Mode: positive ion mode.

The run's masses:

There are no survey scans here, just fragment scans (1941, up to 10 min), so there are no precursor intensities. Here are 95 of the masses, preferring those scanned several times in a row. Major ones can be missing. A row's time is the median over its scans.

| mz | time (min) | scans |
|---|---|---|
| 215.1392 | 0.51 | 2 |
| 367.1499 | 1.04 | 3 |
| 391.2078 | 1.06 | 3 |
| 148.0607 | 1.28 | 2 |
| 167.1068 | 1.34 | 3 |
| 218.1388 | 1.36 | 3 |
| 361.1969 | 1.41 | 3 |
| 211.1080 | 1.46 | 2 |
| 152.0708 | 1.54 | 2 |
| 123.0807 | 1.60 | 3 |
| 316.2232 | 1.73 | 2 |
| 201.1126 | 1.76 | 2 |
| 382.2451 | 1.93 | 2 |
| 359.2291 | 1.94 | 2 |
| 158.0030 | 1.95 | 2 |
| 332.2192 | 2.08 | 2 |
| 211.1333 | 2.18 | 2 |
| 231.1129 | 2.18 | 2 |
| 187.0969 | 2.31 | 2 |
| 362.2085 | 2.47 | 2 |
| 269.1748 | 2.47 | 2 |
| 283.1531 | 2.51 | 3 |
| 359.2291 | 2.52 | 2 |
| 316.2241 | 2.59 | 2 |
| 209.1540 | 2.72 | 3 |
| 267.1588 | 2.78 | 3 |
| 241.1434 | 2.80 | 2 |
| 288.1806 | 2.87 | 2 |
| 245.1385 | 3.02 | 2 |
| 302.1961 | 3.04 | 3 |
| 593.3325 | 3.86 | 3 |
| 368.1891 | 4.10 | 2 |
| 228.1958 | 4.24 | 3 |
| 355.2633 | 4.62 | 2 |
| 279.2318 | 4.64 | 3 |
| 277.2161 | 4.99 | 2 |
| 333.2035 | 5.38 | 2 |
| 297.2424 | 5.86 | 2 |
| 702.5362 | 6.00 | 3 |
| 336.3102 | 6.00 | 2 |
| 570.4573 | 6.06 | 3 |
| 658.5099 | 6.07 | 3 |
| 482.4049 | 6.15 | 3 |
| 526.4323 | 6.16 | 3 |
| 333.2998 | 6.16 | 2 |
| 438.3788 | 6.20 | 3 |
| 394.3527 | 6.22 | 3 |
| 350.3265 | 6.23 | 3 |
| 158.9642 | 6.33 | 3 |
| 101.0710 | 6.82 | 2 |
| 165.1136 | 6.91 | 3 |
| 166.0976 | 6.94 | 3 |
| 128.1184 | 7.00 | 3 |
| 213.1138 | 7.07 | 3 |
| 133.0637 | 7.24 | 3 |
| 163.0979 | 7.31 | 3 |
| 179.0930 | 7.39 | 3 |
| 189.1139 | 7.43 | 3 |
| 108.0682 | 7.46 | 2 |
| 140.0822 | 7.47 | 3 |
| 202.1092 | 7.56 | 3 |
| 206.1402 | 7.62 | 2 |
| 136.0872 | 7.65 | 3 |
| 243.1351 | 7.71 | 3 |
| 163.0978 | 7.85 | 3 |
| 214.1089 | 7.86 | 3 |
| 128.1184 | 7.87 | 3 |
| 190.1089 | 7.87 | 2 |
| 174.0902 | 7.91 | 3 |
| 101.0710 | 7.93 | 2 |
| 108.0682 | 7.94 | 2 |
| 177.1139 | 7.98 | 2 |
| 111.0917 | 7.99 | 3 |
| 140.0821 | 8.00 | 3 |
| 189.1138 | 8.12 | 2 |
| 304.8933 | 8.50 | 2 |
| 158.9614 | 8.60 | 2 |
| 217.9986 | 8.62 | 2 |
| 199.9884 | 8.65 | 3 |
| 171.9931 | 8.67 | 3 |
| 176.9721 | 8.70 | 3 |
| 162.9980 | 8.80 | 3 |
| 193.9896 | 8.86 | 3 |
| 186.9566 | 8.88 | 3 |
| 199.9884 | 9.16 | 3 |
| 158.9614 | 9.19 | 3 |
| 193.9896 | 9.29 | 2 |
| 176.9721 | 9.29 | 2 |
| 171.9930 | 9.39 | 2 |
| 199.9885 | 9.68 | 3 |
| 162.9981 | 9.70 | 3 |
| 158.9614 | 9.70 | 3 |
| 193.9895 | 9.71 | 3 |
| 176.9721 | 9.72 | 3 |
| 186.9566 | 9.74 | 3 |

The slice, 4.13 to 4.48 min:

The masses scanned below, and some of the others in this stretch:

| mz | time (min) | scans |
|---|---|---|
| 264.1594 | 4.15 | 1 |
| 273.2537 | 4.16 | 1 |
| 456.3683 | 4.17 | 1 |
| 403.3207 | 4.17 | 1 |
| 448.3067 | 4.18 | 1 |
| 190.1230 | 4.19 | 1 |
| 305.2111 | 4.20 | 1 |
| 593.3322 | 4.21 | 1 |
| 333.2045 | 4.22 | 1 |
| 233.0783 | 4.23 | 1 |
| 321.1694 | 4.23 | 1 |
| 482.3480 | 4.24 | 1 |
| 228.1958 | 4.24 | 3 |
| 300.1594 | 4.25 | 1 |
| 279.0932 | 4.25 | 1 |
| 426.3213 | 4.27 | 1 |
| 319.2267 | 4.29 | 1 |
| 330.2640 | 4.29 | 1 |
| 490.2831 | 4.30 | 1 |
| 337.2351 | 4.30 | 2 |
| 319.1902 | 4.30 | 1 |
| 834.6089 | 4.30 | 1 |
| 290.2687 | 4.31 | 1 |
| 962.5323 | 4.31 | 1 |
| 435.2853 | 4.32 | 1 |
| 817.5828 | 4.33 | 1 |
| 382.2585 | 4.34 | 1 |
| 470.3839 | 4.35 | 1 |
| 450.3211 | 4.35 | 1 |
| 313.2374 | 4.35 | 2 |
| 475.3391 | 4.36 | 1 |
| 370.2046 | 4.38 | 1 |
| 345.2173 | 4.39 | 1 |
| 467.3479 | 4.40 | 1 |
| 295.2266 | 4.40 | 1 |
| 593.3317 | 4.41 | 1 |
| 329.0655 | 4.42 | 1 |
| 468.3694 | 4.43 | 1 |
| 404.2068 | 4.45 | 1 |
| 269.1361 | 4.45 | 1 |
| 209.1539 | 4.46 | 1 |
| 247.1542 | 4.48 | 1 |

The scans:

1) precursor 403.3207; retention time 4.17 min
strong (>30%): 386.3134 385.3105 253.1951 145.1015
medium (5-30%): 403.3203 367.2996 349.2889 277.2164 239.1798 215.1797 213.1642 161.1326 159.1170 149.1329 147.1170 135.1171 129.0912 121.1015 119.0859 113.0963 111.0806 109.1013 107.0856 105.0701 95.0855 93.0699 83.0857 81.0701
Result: Assigned ions: 385.3105 C26H41O2+, 277.2164 C18H29O2+, 145.1015 C11H13+, 129.0912 C7H13O2+, 95.0855 C7H11+, 93.0699 C7H9+. Tentatively CC(CCC(O)CCO)C1CCC2C3C(O)CC4CC(O)CCC4(C)C3CC(O)C12C or a related isomer (C26H46O5, [M+H-2H2O]+). Estimated probability 0.62. Class: Steroids and steroid derivatives.

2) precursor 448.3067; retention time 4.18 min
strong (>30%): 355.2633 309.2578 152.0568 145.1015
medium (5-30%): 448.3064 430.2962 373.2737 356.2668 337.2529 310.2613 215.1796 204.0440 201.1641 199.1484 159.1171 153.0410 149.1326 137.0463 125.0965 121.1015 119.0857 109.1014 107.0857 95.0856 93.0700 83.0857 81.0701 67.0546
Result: Ion C26H42NO5+, likely [M+H]+ of C26H41NO5; structure open. Estimated probability 0.90.
Ranked candidates for C26H41NO5 [M+H]+:
- CC(CCC(=O)NCC(=O)O)C1CCC2C3CCC4CC(O)CCC4(C)C3CC(=O)C12C (in silico) (12%)
- not listed (88%)

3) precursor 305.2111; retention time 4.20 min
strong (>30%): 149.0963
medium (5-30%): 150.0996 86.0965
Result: Ion C19H29O3+, likely [M+H]+ of C19H28O3; structure open. Estimated probability 0.97.
Ranked candidates for C19H28O3 [M+H]+:
- Cc1cc(C)c2c(c1C)OC(C)(CCCC(C)C(=O)O)CC2 (in silico) (15%)
- not listed (85%)

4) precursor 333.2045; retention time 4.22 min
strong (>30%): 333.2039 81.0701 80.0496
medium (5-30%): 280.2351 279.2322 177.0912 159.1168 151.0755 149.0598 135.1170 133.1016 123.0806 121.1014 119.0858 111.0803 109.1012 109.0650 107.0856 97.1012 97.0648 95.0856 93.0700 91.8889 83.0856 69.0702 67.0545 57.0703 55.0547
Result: Tentative composition C18H30NaO4+. This ion alone may not settle the call. Estimated probability 0.77.

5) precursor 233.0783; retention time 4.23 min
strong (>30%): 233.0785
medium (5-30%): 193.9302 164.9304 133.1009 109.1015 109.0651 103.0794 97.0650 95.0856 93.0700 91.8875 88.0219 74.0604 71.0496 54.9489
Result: Ion C11H14NaO4+, likely [M+Na]+ of C11H14O4; structure open. This ion alone may not settle the call. Estimated probability 0.93.

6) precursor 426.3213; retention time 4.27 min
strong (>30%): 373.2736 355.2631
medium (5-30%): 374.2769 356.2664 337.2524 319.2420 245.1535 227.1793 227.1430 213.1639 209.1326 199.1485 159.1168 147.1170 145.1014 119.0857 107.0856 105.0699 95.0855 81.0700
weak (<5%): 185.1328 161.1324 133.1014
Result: Peaks explained: 373.2736 C24H37O3+, 355.2631 C24H35O2+. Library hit: cholic acid; C24H40O5; [M+NH4]+; CC(CCC(=O)O)C1CCC2C3C(O)CC4CC(O)CCC4(C)C3CC(O)C12C. A positional isomer or stereoisomer could give the same spectrum.

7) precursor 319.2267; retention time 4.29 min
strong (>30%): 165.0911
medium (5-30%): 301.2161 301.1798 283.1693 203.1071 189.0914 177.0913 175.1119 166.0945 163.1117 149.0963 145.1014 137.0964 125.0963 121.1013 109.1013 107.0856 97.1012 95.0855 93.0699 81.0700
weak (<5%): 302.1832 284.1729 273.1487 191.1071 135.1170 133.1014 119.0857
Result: Fragment formulas: 301.2161 C20H29O2+, 203.1071 C13H15O2+, 165.0911 C10H13O2+, 149.0963 C10H13O+. The ion is C20H31O3+. Estimated probability 0.99.

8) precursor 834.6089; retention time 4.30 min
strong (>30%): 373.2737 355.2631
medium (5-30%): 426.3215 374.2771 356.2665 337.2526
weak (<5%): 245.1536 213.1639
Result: Elutes with scan 6, and together they fit one molecule, C24H40O5, as [M+NH4]+ there and [2M+NH4]+ here. The ion is then C48H84NO10+.

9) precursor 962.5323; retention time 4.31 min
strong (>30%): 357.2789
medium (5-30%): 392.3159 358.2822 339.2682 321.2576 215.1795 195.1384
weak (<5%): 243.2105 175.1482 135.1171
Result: [2M+NH4]+ of C24H40O7S; probably CC(CCC(=O)O)C1CCC2C3CCC4CC(OS(=O)(=O)O)CCC4(C)C3CC(O)C12C or a near isomer. Estimated probability 0.77. Class: Steroids and steroid derivatives. This ion alone may not settle the call.

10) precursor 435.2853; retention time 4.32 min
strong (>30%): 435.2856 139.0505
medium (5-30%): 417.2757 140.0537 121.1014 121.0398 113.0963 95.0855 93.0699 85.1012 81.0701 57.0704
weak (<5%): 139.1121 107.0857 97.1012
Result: The ion is C24H39N2O5+. Estimated probability 0.97.

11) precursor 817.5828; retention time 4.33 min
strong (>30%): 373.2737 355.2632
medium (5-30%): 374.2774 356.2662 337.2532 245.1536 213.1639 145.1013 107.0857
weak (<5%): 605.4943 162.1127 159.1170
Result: Comes out with scan 6, and together they fit one molecule, C24H40O5, as [M+NH4]+ there and [2M+H]+ here. The ion is then C48H81O10+.

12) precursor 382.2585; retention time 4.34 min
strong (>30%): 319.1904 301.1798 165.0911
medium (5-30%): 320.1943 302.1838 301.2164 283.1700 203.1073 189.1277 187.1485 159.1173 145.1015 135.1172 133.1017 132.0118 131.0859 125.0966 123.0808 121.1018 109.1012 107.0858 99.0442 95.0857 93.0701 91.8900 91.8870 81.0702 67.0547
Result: Fragment formulas: 319.1904 C19H27O4+, 165.0911 C10H13O2+. Ion C21H36NO5+, likely [M+NH4]+ of C21H32O5; structure open. Estimated probability 0.94.

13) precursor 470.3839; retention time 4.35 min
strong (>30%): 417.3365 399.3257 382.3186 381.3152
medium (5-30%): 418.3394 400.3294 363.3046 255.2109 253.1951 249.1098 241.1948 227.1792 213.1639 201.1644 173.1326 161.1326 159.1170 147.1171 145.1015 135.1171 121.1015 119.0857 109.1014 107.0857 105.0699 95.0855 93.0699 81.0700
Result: Peaks explained: 417.3365 C27H45O3+, 399.3257 C27H43O2+, 381.3152 C27H41O+, 109.1014 C8H13+. Ion C27H52NO5+, likely [M+NH4]+ of C27H48O5; structure open. Estimated probability 0.99.
Ranked candidates for C27H48O5 [M+NH4]+:
- 5beta-Bufol, CC(CCCC(C)(O)CO)C1CCC2C3C(O)CC4CC(O)CCC4(C)C3CC(O)C12C (14%)
- 5b-Cholestane-3a,7a,12a,24,25-pentol, CC(CCC(O)C(C)(C)O)C1CCC2C3C(O)CC4CC(O)CCC4(C)C3CC(O)C12C (8%)
- 5b-Cholestane-3a,7a,12a,23R,25-pentol, CC(CC(O)CC(C)(C)O)C1CCC2C3C(O)CC4CC(O)CCC4(C)C3CC(O)C12C (5%)
- 5beta-cholestane-3alpha,7alpha,12alpha,24,26-pentol, CC(CO)C(O)CCC(C)C1CCC2C3C(O)CC4CC(O)CCC4(C)C3CC(O)C12C (4%)
- not listed (69%)

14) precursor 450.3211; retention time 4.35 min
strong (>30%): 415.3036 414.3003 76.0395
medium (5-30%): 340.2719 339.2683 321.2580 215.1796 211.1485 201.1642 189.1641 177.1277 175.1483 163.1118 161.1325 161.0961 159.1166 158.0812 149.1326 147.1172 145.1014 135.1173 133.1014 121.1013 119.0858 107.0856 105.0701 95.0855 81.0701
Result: Level 2: Glycoursodeoxycholic acid | C26H43NO5 | [M+H]+ | CC(CCC(=O)NCC(=O)O)C1CCC2C3C(O)CC4CC(O)CCC4(C)C3CCC12C

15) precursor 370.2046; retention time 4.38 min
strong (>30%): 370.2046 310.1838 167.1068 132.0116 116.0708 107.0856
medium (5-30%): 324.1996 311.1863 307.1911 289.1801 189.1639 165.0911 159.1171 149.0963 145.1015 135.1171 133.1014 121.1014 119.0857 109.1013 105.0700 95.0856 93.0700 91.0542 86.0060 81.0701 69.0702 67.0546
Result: Ion C19H32NO4S+, likely [M+H]+ of C19H31NO4S; structure open. Estimated probability 0.83. Class: Carboxylic acids and derivatives.

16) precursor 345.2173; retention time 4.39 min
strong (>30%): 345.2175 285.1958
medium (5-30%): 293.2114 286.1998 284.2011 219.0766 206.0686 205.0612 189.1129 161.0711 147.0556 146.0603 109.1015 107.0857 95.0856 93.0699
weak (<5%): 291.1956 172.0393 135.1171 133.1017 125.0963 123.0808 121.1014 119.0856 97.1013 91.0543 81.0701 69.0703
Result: Ion C20H29N2O3+, likely [M+H]+ of C20H28N2O3; structure open. Estimated probability 0.80.

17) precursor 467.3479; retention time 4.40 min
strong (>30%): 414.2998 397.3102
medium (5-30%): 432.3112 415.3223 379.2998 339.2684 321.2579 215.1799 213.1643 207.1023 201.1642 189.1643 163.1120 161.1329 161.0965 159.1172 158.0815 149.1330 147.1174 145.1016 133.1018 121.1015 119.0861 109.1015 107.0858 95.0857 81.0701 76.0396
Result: Appears at about the same time as scan 14, and the two masses fit one molecule, C26H43NO5, as [M+H]+ there and [M+NH4]+ here. The ion is then C26H47N2O5+.

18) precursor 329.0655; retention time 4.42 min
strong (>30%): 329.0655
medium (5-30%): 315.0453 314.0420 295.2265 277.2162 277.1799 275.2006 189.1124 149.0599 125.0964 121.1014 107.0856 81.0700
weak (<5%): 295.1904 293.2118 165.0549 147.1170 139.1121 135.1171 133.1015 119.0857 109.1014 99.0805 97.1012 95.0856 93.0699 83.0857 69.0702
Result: Ion C17H13O7+, likely [M+H]+ of C17H12O7; structure open.

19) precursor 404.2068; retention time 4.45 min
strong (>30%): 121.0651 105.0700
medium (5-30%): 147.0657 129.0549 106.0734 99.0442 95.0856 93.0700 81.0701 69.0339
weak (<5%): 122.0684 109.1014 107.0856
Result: Ion C22H30NO6+, likely [M+NH4]+ of C22H26O6; structure open. Estimated probability 0.94.
Ranked candidates for C22H26O6 [M+NH4]+:
- Cc1ccc(C2OC3COC(c4ccc(C)cc4)OC3C(C(O)CO)O2)cc1 (47%)
- Cc1ccc(C2OCC(C(O)C(O)C3COC(c4ccc(C)cc4)O3)O2)cc1 (9%)
- Cc1ccccc1C1OC2COC(c3ccccc3C)OC2C(C(O)CO)O1 (4%)
- Cc1ccc(C2OCC(C3OC(c4ccc(C)cc4)OC3C(O)CO)O2)cc1 (3%)
- not listed (37%)

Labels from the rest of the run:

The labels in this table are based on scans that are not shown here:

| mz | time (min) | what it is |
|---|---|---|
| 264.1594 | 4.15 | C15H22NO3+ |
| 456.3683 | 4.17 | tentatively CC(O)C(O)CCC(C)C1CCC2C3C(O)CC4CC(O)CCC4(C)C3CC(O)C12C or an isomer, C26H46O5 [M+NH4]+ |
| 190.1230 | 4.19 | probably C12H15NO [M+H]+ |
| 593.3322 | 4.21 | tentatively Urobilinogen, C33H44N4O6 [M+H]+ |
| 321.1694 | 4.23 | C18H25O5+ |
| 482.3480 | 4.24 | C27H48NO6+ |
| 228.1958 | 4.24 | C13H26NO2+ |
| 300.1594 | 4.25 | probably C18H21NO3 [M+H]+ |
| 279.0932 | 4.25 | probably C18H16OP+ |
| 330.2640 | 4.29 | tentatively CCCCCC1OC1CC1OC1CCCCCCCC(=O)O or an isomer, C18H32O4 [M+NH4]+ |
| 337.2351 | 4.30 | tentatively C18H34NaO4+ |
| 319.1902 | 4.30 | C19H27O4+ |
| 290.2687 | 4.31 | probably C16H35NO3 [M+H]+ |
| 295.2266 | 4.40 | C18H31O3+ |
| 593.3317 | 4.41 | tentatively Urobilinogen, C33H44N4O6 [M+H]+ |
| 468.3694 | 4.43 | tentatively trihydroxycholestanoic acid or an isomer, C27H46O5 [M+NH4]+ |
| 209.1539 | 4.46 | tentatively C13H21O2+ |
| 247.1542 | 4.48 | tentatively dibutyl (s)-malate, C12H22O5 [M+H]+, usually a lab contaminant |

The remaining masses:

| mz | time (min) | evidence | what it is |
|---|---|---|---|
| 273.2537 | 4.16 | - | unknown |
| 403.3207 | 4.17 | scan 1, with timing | tentatively CC(CCC(O)CCO)C1CCC2C3C(O)CC4CC(O)CCC4(C)C3CC(O)C12C or an isomer, C26H46O5 [M+H-2H2O]+, though it may just be [M+H-2H2O]+ of the molecule that gives 456.3683 (C26H46O5) |
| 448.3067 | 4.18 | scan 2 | probably C26H41NO5 [M+H]+ |
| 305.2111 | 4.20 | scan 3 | probably C19H28O3 [M+H]+ |
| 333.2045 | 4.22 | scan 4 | tentatively C18H30NaO4+ |
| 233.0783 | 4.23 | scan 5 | probably C11H14O4 [M+Na]+ |
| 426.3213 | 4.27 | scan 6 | putatively cholic acid, C24H40O5 [M+NH4]+ |
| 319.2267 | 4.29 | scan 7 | C20H31O3+ |
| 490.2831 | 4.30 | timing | probably [M+NH4]+ of the molecule that gives 962.5323 (C24H40O7S) |
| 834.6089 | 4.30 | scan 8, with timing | probably [2M+NH4]+ of the molecule that gives 426.3213 (putatively cholic acid) |
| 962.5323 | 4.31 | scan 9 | likely CC(CCC(=O)O)C1CCC2C3CCC4CC(OS(=O)(=O)O)CCC4(C)C3CC(O)C12C or an isomer, C24H40O7S [2M+NH4]+ |
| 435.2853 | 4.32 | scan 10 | C24H39N2O5+ |
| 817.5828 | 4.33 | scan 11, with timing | probably [2M+H]+ of the molecule that gives 426.3213 (putatively cholic acid) |
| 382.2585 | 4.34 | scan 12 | probably C21H32O5 [M+NH4]+ |
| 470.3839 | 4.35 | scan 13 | probably C27H48O5 [M+NH4]+ |
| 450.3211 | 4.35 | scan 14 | putatively Glycoursodeoxycholic acid, C26H43NO5 [M+H]+ |
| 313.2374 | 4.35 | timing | probably [M+H]+ of the molecule that gives 330.2640 (tentatively CCCCCC1OC1CC1OC1CCCCCCCC(=O)O or an isomer) |
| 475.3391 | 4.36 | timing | probably [M+Na]+ of the molecule that gives 470.3839 (C27H48O5) |
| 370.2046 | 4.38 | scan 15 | probably C19H31NO4S [M+H]+ |
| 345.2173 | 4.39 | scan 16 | probably C20H28N2O3 [M+H]+ |
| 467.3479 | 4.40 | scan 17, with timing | probably [M+NH4]+ of the molecule that gives 450.3211 (putatively Glycoursodeoxycholic acid) |
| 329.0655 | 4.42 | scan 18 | probably C17H12O7 [M+H]+ |
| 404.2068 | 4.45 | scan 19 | probably C22H26O6 [M+NH4]+ |
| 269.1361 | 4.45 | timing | probably [M+Na]+ of the molecule that gives 247.1542 (tentatively dibutyl (s)-malate), usually a lab contaminant |

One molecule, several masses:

- At 4.27 min, 3 masses probably come from one molecule, putatively cholic acid (C24H40O5): 426.3213 [M+NH4]+, 817.5828 [2M+H]+ and 834.6089 [2M+NH4]+.
- At 4.29 min, 2 masses probably come from one molecule, tentatively CCCCCC1OC1CC1OC1CCCCCCCC(=O)O or an isomer (C18H32O4): 330.2640 [M+NH4]+ and 313.2374 [M+H]+.
- At 4.31 min, 2 masses probably come from one molecule, likely CC(CCC(=O)O)C1CCC2C3CCC4CC(OS(=O)(=O)O)CCC4(C)C3CC(O)C12C or an isomer (C24H40O7S): 962.5323 [2M+NH4]+ and 490.2831 [M+NH4]+.
- At 4.35 min, 2 masses probably come from one molecule, C27H48O5: 470.3839 [M+NH4]+ and 475.3391 [M+Na]+.
- At 4.35 min, 2 masses probably come from one molecule, putatively Glycoursodeoxycholic acid (C26H43NO5): 450.3211 [M+H]+ and 467.3479 [M+NH4]+.
- At 4.48 min, 2 masses probably come from one molecule, tentatively dibutyl (s)-malate (C12H22O5), usually a lab contaminant: 247.1542 [M+H]+ and 269.1361 [M+Na]+.